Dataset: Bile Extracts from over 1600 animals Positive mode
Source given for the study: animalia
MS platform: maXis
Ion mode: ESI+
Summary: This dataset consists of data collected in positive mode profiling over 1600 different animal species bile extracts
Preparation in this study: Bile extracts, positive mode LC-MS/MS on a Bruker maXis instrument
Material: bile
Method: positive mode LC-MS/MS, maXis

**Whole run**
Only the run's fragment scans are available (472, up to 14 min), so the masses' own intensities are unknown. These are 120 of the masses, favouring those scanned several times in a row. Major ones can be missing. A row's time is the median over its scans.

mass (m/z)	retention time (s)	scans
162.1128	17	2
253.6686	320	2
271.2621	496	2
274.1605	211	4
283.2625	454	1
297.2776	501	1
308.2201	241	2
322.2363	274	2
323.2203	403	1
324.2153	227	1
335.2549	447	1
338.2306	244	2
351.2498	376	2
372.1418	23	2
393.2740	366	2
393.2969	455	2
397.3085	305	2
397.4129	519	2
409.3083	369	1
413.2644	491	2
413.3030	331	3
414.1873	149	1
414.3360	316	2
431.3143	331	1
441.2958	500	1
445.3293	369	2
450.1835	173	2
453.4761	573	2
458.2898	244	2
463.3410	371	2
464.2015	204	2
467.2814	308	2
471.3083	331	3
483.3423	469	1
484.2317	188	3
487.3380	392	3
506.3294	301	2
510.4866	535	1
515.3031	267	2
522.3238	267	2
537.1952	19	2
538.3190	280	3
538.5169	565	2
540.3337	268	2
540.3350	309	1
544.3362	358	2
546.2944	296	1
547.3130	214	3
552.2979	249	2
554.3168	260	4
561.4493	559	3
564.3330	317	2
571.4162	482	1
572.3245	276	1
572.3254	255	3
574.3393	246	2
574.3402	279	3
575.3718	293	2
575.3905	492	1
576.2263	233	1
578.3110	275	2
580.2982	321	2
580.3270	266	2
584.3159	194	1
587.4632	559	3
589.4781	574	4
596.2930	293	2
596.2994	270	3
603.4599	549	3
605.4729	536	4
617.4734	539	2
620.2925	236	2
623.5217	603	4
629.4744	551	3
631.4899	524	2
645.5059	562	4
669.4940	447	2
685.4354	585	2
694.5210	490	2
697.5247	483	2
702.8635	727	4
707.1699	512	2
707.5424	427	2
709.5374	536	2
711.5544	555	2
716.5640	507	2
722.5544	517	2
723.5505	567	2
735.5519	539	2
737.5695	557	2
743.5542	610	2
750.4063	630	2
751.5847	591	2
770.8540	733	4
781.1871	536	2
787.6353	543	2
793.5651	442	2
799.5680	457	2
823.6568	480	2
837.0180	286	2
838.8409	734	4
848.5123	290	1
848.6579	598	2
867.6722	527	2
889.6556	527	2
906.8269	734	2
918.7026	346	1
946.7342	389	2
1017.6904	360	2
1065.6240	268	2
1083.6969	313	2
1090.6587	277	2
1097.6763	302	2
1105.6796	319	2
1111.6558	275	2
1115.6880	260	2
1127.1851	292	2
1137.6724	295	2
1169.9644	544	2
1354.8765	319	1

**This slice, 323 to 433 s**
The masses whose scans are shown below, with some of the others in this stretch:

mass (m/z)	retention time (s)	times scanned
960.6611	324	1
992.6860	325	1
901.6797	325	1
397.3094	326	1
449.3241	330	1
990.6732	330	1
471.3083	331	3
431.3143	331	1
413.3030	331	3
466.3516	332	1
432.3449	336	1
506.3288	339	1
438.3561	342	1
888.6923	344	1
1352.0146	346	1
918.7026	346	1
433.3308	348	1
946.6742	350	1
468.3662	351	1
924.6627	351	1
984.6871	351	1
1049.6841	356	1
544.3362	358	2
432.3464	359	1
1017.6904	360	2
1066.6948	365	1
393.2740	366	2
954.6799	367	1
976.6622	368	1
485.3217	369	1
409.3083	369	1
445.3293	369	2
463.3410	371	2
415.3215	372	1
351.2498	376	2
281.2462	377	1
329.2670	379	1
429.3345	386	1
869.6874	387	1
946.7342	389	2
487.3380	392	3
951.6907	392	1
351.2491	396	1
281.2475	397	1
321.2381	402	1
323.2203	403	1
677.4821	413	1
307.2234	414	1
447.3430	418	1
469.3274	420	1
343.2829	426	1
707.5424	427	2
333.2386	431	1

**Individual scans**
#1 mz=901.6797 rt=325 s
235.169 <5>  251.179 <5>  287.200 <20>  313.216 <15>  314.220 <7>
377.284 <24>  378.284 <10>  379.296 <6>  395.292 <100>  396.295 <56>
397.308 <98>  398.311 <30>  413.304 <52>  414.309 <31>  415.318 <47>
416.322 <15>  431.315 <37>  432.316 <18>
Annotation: The ion is C54H93O10+. Class: Steroids and steroid derivatives.
Candidates for C27H46O5 [2M+H]+, with the chance of each: 3alpha,12alpha,22-Trihydroxy-5beta-cholestan-26-oic acid, CC(CCC(O)C(C)C1CCC2C3CCC4CC(O)CCC4(C)C3CC(O)C12C)C(=O)O: 0.20; CC(CCCC(C)C1C(O)CC2C3C(O)CC4CC(O)CCC4(C)C3CCC21C)C(=O)O: 0.04; none of these: 0.76
Fragment ions: 431.315: C27H43O4+; 415.318: C27H43O3+; 413.304: C27H41O3+; 397.308: C27H41O2+; 395.292: C27H39O2+; 379.296: C27H39O+; 377.284: C27H37O+; 313.216: C21H29O2+; 287.200: C19H27O2+; 251.179: C19H23+; 235.169: C15H23O2+

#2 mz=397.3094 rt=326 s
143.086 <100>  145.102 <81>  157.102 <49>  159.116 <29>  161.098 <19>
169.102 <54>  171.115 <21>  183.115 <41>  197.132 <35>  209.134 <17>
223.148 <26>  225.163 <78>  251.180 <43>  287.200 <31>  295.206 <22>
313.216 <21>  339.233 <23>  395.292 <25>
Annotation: Formula candidates: C27H41O2+ 0.80. Under C27H41O2+: assigned product ions: 339.233 C23H31O2+, 313.216 C21H29O2+, 295.206 C21H27O+, 287.200 C19H27O2+, 251.180 C19H23+, 225.163 C17H21+, 223.148 C17H19+, 209.134 C16H17+, 197.132 C15H17+, 183.115 C14H15+, 171.115 C13H15+, 169.102 C13H13+, 159.116 C12H15+, 157.102 C12H13+, 145.102 C11H13+, 143.086 C11H11+.

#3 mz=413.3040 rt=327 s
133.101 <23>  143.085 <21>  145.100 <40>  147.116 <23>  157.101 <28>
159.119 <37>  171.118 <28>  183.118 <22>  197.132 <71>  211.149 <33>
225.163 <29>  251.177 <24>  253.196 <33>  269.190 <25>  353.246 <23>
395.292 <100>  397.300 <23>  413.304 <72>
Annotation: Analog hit: trihydroxycholestanoic acid | CC(CCCC(C)C1CCC2C3C(O)CC4CC(O)CCC4(C)C3CC(O)C12C)C(=O)O | [M+H-2H2O]+ | delta -2.0157 | -H2. That gives C27H41O3+. The formula is firmer than the structure.
Fragment ions: 413.304: C27H41O3+ (precursor); 395.292: C27H39O2+ loss of H2O; 353.246: C24H33O2+ loss of C3H8O; 253.196: C19H25+; 251.177: C19H23+; 225.163: C17H21+; 211.149: C16H19+; 197.132: C15H17+; 171.118: C13H15+; 157.101: C12H13+; 147.116: C11H15+; 145.100: C11H13+; 143.085: C11H11+; 133.101: C10H13+

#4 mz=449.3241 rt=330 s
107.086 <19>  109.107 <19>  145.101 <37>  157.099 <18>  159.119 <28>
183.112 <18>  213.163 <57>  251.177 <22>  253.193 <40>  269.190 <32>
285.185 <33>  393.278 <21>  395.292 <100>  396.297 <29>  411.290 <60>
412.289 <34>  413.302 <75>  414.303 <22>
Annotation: The ion is C27H45O5+.

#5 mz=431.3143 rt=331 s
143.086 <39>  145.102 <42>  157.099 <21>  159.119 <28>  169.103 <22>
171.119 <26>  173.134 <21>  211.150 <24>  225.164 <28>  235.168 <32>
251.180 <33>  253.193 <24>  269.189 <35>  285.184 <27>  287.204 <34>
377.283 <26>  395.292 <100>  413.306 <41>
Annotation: The ion is C27H43O4+. Class: Steroids and steroid derivatives.
Fragment ions: 413.306: C27H41O3+ loss of H2O; 395.292: C27H39O2+ loss of 2 H2O; 377.283: C27H37O+ loss of 3 H2O; 285.184: C19H25O2+; 269.189: C19H25O+; 253.193: C19H25+; 235.168: C15H23O2+; 225.164: C17H21+; 211.150: C16H19+; 157.099: C12H13+; 145.102: C11H13+; 143.086: C11H11+

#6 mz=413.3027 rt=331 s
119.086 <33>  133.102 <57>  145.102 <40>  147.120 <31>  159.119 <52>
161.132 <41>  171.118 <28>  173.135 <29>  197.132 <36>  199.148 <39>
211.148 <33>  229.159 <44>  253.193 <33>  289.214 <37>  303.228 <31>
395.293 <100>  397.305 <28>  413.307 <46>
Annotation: The ion is C27H41O3+. Class: Steroids and steroid derivatives.
Fragment ions: 413.307: C27H41O3+ (precursor); 395.293: C27H39O2+ loss of H2O; 289.214: C19H29O2+; 253.193: C19H25+; 229.159: C16H21O+; 211.148: C16H19+; 199.148: C15H19+; 197.132: C15H17+; 161.132: C12H17+; 145.102: C11H13+; 133.102: C10H13+; 119.086: C9H11+

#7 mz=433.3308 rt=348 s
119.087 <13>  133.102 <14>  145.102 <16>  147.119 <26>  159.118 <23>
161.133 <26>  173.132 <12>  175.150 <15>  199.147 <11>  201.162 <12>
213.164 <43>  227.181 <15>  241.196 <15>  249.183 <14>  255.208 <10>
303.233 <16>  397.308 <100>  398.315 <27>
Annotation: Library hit: trihydroxycholestanoic acid; C27H46O5; [M+H-H2O]+; CC(CCCC(C)C1CCC2C3C(O)CC4CC(O)CCC4(C)C3CC(O)C12C)C(=O)O. Belongs to Lipids and lipid-like molecules / Steroids and steroid derivatives.
Fragment ions: 397.308: C27H41O2+ loss of 2 H2O; 303.233: C20H31O2+; 249.183: C16H25O2+; 241.196: C18H25+; 227.181: C17H23+; 213.164: C16H21+; 201.162: C15H21+; 199.147: C15H19+; 173.132: C13H17+; 161.133: C12H17+; 145.102: C11H13+; 133.102: C10H13+

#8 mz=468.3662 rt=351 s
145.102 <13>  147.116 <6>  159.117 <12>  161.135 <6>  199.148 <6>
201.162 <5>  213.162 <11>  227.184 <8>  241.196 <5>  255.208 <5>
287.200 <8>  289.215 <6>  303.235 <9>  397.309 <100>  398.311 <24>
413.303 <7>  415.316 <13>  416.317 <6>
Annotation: Appears at about the same time as scan 7, and together they fit one molecule, C27H46O5, as [M+H-H2O]+ there and [M+NH4]+ here. Level 3: C27H46O5 | [M+NH4]+ | trihydroxycholestanoic acid or isomer | CC(CCCC(C)C1CCC2C3C(O)CC4CC(O)CCC4(C)C3CC(O)C12C)C(=O)O. Class: Lipids and lipid-like molecules > Steroids and steroid derivatives.
Fragment ions: 415.316: C27H43O3+ loss of 2 H2O + NH3; 397.309: C27H41O2+; 255.208: C19H27+; 241.196: C18H25+; 213.162: C16H21+; 201.162: C15H21+; 199.148: C15H19+; 159.117: C12H15+; 147.116: C11H15+; 145.102: C11H13+

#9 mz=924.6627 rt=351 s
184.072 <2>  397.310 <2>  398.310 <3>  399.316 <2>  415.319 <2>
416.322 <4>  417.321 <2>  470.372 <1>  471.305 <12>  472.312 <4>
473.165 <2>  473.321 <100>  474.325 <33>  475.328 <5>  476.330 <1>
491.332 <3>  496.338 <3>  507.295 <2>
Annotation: The ion is C54H92NaO10+. What was isolated is the M+1 isotope of that ion.

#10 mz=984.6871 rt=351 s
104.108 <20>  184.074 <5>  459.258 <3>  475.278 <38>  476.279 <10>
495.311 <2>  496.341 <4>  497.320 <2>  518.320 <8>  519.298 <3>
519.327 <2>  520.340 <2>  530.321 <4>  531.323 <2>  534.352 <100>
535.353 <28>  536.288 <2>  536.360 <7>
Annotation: Ion formula probably C56H96NaO12+. What was isolated is the M+1 isotope of that ion.

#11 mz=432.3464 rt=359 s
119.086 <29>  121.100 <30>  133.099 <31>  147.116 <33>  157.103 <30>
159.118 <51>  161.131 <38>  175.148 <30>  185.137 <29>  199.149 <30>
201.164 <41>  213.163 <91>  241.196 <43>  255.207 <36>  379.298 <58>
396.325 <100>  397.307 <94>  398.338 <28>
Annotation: The ion is C27H46NO3+. Class: Steroids and steroid derivatives.
Fragment ions: 397.307: C27H41O2+ loss of H2O + NH3; 396.325: C27H42NO+ loss of 2 H2O; 379.298: C27H39O+ loss of 2 H2O + NH3; 241.196: C18H25+; 213.163: C16H21+; 201.164: C15H21+; 199.149: C15H19+; 175.148: C13H19+; 161.131: C12H17+; 159.118: C12H15+; 147.116: C11H15+; 133.099: C10H13+; 121.100: C9H13+; 119.086: C9H11+

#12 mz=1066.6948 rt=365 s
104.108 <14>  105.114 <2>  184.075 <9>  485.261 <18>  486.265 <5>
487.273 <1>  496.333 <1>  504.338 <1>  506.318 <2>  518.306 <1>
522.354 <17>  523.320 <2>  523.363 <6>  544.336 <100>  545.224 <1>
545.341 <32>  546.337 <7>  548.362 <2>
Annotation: The ion is C52H104N2NaO14P2+. What was isolated is the M+1 isotope of that ion.

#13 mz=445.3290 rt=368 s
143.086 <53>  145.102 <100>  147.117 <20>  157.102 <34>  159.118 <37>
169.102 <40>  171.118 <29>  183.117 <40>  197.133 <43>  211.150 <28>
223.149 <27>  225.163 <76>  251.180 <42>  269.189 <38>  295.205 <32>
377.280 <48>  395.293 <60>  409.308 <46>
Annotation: The ion is C28H45O4+. Class: Steroids and steroid derivatives.
Fragment ions: 409.308: C28H41O2+ loss of 2 H2O; 395.293: C27H39O2+; 377.280: C27H37O+; 269.189: C19H25O+; 225.163: C17H21+; 223.149: C17H19+; 211.150: C16H19+; 197.133: C15H17+; 183.117: C14H15+; 171.118: C13H15+; 169.102: C13H13+; 159.118: C12H15+; 157.102: C12H13+; 147.117: C11H15+; 145.102: C11H13+; 143.086: C11H11+

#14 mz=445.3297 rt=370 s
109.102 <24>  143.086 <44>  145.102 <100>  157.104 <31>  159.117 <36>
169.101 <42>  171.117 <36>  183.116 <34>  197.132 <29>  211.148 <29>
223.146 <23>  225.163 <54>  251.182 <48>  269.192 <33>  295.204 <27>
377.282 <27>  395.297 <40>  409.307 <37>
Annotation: The ion is C28H45O4+. Class: Steroids and steroid derivatives.
Fragment ions: 409.307: C28H41O2+ loss of 2 H2O; 395.297: C27H39O2+; 377.282: C27H37O+; 269.192: C19H25O+; 225.163: C17H21+; 223.146: C17H19+; 211.148: C16H19+; 197.132: C15H17+; 183.116: C14H15+; 171.117: C13H15+; 169.101: C13H13+; 159.117: C12H15+; 145.102: C11H13+; 143.086: C11H11+; 109.102: C8H13+

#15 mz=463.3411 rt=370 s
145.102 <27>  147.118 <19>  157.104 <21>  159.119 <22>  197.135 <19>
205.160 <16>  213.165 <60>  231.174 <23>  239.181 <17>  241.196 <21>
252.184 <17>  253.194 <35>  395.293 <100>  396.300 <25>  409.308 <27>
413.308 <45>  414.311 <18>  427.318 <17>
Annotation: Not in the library, but it fragments like a known compound (COC(=O)CCC(C)C1CCC2C3C(O)CC4CC(O)CCC4(C)C3CC(=O)C12C) offset by +42.0470 = +C3H6. Ion C28H47O5+, neutral C28H46O5. The link is tentative.
Fragment ions: 427.318: C28H43O3+ loss of 2 H2O; 413.308: C27H41O3+; 409.308: C28H41O2+ loss of 3 H2O; 395.293: C27H39O2+; 253.194: C19H25+; 241.196: C18H25+; 239.181: C18H23+; 231.174: C16H23O+; 213.165: C16H21+; 205.160: C14H21O+; 147.118: C11H15+; 145.102: C11H13+

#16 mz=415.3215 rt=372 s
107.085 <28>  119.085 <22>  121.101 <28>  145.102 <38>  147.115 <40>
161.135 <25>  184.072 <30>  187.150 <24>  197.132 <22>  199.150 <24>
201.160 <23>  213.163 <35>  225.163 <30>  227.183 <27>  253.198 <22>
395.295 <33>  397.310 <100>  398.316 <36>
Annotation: The ion is C27H43O3+. Class: Steroids and steroid derivatives.
Fragment ions: 397.310: C27H41O2+ loss of H2O; 225.163: C17H21+; 213.163: C16H21+; 197.132: C15H17+; 147.115: C11H15+; 145.102: C11H13+; 121.101: C9H13+; 119.085: C9H11+; 107.085: C8H11+

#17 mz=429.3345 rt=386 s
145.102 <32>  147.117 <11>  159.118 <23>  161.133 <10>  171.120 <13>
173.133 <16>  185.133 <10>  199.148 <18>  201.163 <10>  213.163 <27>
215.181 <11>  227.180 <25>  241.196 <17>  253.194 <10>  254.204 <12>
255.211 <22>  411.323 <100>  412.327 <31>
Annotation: The ion is C28H45O3+. Class: Steroids and steroid derivatives.
Fragment ions: 411.323: C28H43O2+ loss of H2O; 255.211: C19H27+; 253.194: C19H25+; 241.196: C18H25+; 227.180: C17H23+; 215.181: C16H23+; 213.163: C16H21+; 201.163: C15H21+; 199.148: C15H19+; 185.133: C14H17+; 173.133: C13H17+; 161.133: C12H17+; 159.118: C12H15+; 147.117: C11H15+; 145.102: C11H13+

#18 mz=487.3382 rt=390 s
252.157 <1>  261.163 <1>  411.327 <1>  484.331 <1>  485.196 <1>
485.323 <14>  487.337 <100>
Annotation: Ion formula probably C28H48NaO5+. This ion alone may not settle the call.

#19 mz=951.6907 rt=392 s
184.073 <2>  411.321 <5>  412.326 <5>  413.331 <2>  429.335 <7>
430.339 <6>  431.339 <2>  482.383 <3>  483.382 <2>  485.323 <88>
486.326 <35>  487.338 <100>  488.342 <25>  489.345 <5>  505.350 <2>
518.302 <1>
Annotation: Ion formula probably C56H96NaO10+. This ion alone may not settle the call.
Fragment ions: 411.321: C26H44NaO2+

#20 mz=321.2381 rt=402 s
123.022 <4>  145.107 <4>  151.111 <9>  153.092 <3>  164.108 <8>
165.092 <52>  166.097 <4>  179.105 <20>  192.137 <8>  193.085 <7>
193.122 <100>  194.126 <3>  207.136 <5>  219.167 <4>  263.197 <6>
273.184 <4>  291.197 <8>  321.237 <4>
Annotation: Ion formula probably C20H33O3+.
Fragment ions: 291.197: C18H27O3+ loss of C2H6; 273.184: C18H25O2+; 207.136: C13H19O2+; 193.122: C12H17O2+; 193.085: C11H13O3+; 165.092: C10H13O2+; 151.111: C10H15O+

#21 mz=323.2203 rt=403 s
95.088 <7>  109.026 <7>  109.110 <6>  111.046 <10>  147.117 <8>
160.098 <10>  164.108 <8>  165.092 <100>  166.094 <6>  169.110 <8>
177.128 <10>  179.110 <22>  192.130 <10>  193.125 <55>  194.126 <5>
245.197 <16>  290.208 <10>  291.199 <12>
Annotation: Ion formula probably C19H31O4+. Some main peaks are unassigned, so the spectrum may be mixed.

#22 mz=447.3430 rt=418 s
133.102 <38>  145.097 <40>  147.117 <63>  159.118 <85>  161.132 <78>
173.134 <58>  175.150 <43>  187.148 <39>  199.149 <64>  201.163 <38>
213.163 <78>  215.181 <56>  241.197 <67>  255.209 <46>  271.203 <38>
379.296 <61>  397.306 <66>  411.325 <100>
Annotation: Ion formula probably C28H47O4+. Class: Steroids and steroid derivatives.
Fragment ions: 411.325: C28H43O2+ loss of 2 H2O; 397.306: C27H41O2+; 379.296: C27H39O+; 271.203: C19H27O+; 255.209: C19H27+; 241.197: C18H25+; 215.181: C16H23+; 213.163: C16H21+; 201.163: C15H21+; 199.149: C15H19+; 187.148: C14H19+; 161.132: C12H17+; 159.118: C12H15+; 147.117: C11H15+; 133.102: C10H13+

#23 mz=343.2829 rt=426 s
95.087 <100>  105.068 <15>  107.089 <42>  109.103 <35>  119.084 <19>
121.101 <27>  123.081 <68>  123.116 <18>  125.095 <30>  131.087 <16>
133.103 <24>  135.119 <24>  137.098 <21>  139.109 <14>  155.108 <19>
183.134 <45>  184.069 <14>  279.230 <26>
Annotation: C20H39O4+; most likely C20H38O4 as [M+H]+. No structure assigned. This scan alone may not settle the call.
Fragment ions: 279.230: C18H31O2+; 155.108: C9H15O2+; 131.087: C10H11+; 125.095: C8H13O+; 123.116: C9H15+; 123.081: C8H11O+; 121.101: C9H13+; 119.084: C9H11+; 105.068: C8H9+; 95.087: C7H11+

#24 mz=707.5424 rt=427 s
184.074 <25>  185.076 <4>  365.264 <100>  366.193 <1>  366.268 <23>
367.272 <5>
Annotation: Elutes with scan 23, and together they fit one molecule, C20H38O4, as [M+H]+ there and [2M+Na]+ here. So this ion is probably C40H76NaO8+.

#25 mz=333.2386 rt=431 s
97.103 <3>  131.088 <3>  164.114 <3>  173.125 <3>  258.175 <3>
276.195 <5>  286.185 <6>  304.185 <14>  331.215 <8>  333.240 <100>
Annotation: Ion formula probably C21H33O3+. This scan alone may not settle the call.

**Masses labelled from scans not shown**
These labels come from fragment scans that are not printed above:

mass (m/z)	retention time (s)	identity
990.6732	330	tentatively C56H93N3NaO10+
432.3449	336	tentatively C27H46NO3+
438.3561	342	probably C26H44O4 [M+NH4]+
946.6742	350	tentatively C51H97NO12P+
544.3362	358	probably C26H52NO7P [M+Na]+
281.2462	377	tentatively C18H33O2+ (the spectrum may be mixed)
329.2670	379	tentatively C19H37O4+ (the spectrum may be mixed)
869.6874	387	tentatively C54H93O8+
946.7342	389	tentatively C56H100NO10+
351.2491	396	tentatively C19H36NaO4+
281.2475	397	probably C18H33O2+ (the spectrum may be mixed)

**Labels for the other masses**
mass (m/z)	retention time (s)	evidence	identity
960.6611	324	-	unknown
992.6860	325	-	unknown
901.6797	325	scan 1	C54H93O10+
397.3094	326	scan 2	unknown
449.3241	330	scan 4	probably C27H45O5+
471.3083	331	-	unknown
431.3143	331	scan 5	C27H43O4+
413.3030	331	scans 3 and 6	C27H41O3+
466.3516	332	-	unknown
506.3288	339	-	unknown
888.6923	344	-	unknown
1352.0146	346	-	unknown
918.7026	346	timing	probably [2M+NH4]+ of the molecule that gives 433.3308 (putatively trihydroxycholestanoic acid)
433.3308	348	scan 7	putatively trihydroxycholestanoic acid, C27H46O5 [M+H-H2O]+
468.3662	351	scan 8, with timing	probably [M+NH4]+ of the molecule that gives 433.3308 (putatively trihydroxycholestanoic acid)
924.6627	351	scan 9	perhaps an isotope peak of C54H92NaO10+
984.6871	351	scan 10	perhaps an isotope peak of C56H96NaO12+
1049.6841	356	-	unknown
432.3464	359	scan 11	C27H46NO3+
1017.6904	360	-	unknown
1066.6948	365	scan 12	perhaps an isotope peak of C52H104N2NaO14P2+
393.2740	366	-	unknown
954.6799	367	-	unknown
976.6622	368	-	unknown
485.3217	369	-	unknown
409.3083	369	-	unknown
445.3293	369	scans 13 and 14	C28H45O4+
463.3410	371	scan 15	C28H47O5+
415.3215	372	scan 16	C27H43O3+
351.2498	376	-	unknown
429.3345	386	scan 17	C28H45O3+
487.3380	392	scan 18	tentatively C28H48NaO5+
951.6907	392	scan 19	tentatively C56H96NaO10+
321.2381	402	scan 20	tentatively C20H33O3+
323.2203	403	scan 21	tentatively C19H31O4+ (the spectrum may be mixed)
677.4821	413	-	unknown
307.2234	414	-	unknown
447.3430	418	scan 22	tentatively C28H47O4+
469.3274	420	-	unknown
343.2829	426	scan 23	probably C20H38O4 [M+H]+
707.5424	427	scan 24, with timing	probably [2M+Na]+ of the molecule that gives 343.2829 (C20H38O4)
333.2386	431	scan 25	tentatively C21H33O3+

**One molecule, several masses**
- At 348 s, 3 masses probably come from one molecule, putatively trihydroxycholestanoic acid (C27H46O5): 433.3308 [M+H-H2O]+, 468.3662 [M+NH4]+ and 918.7026 [2M+NH4]+.
- At 426 s, 2 masses probably come from one molecule, C20H38O4: 343.2829 [M+H]+ and 707.5424 [2M+Na]+.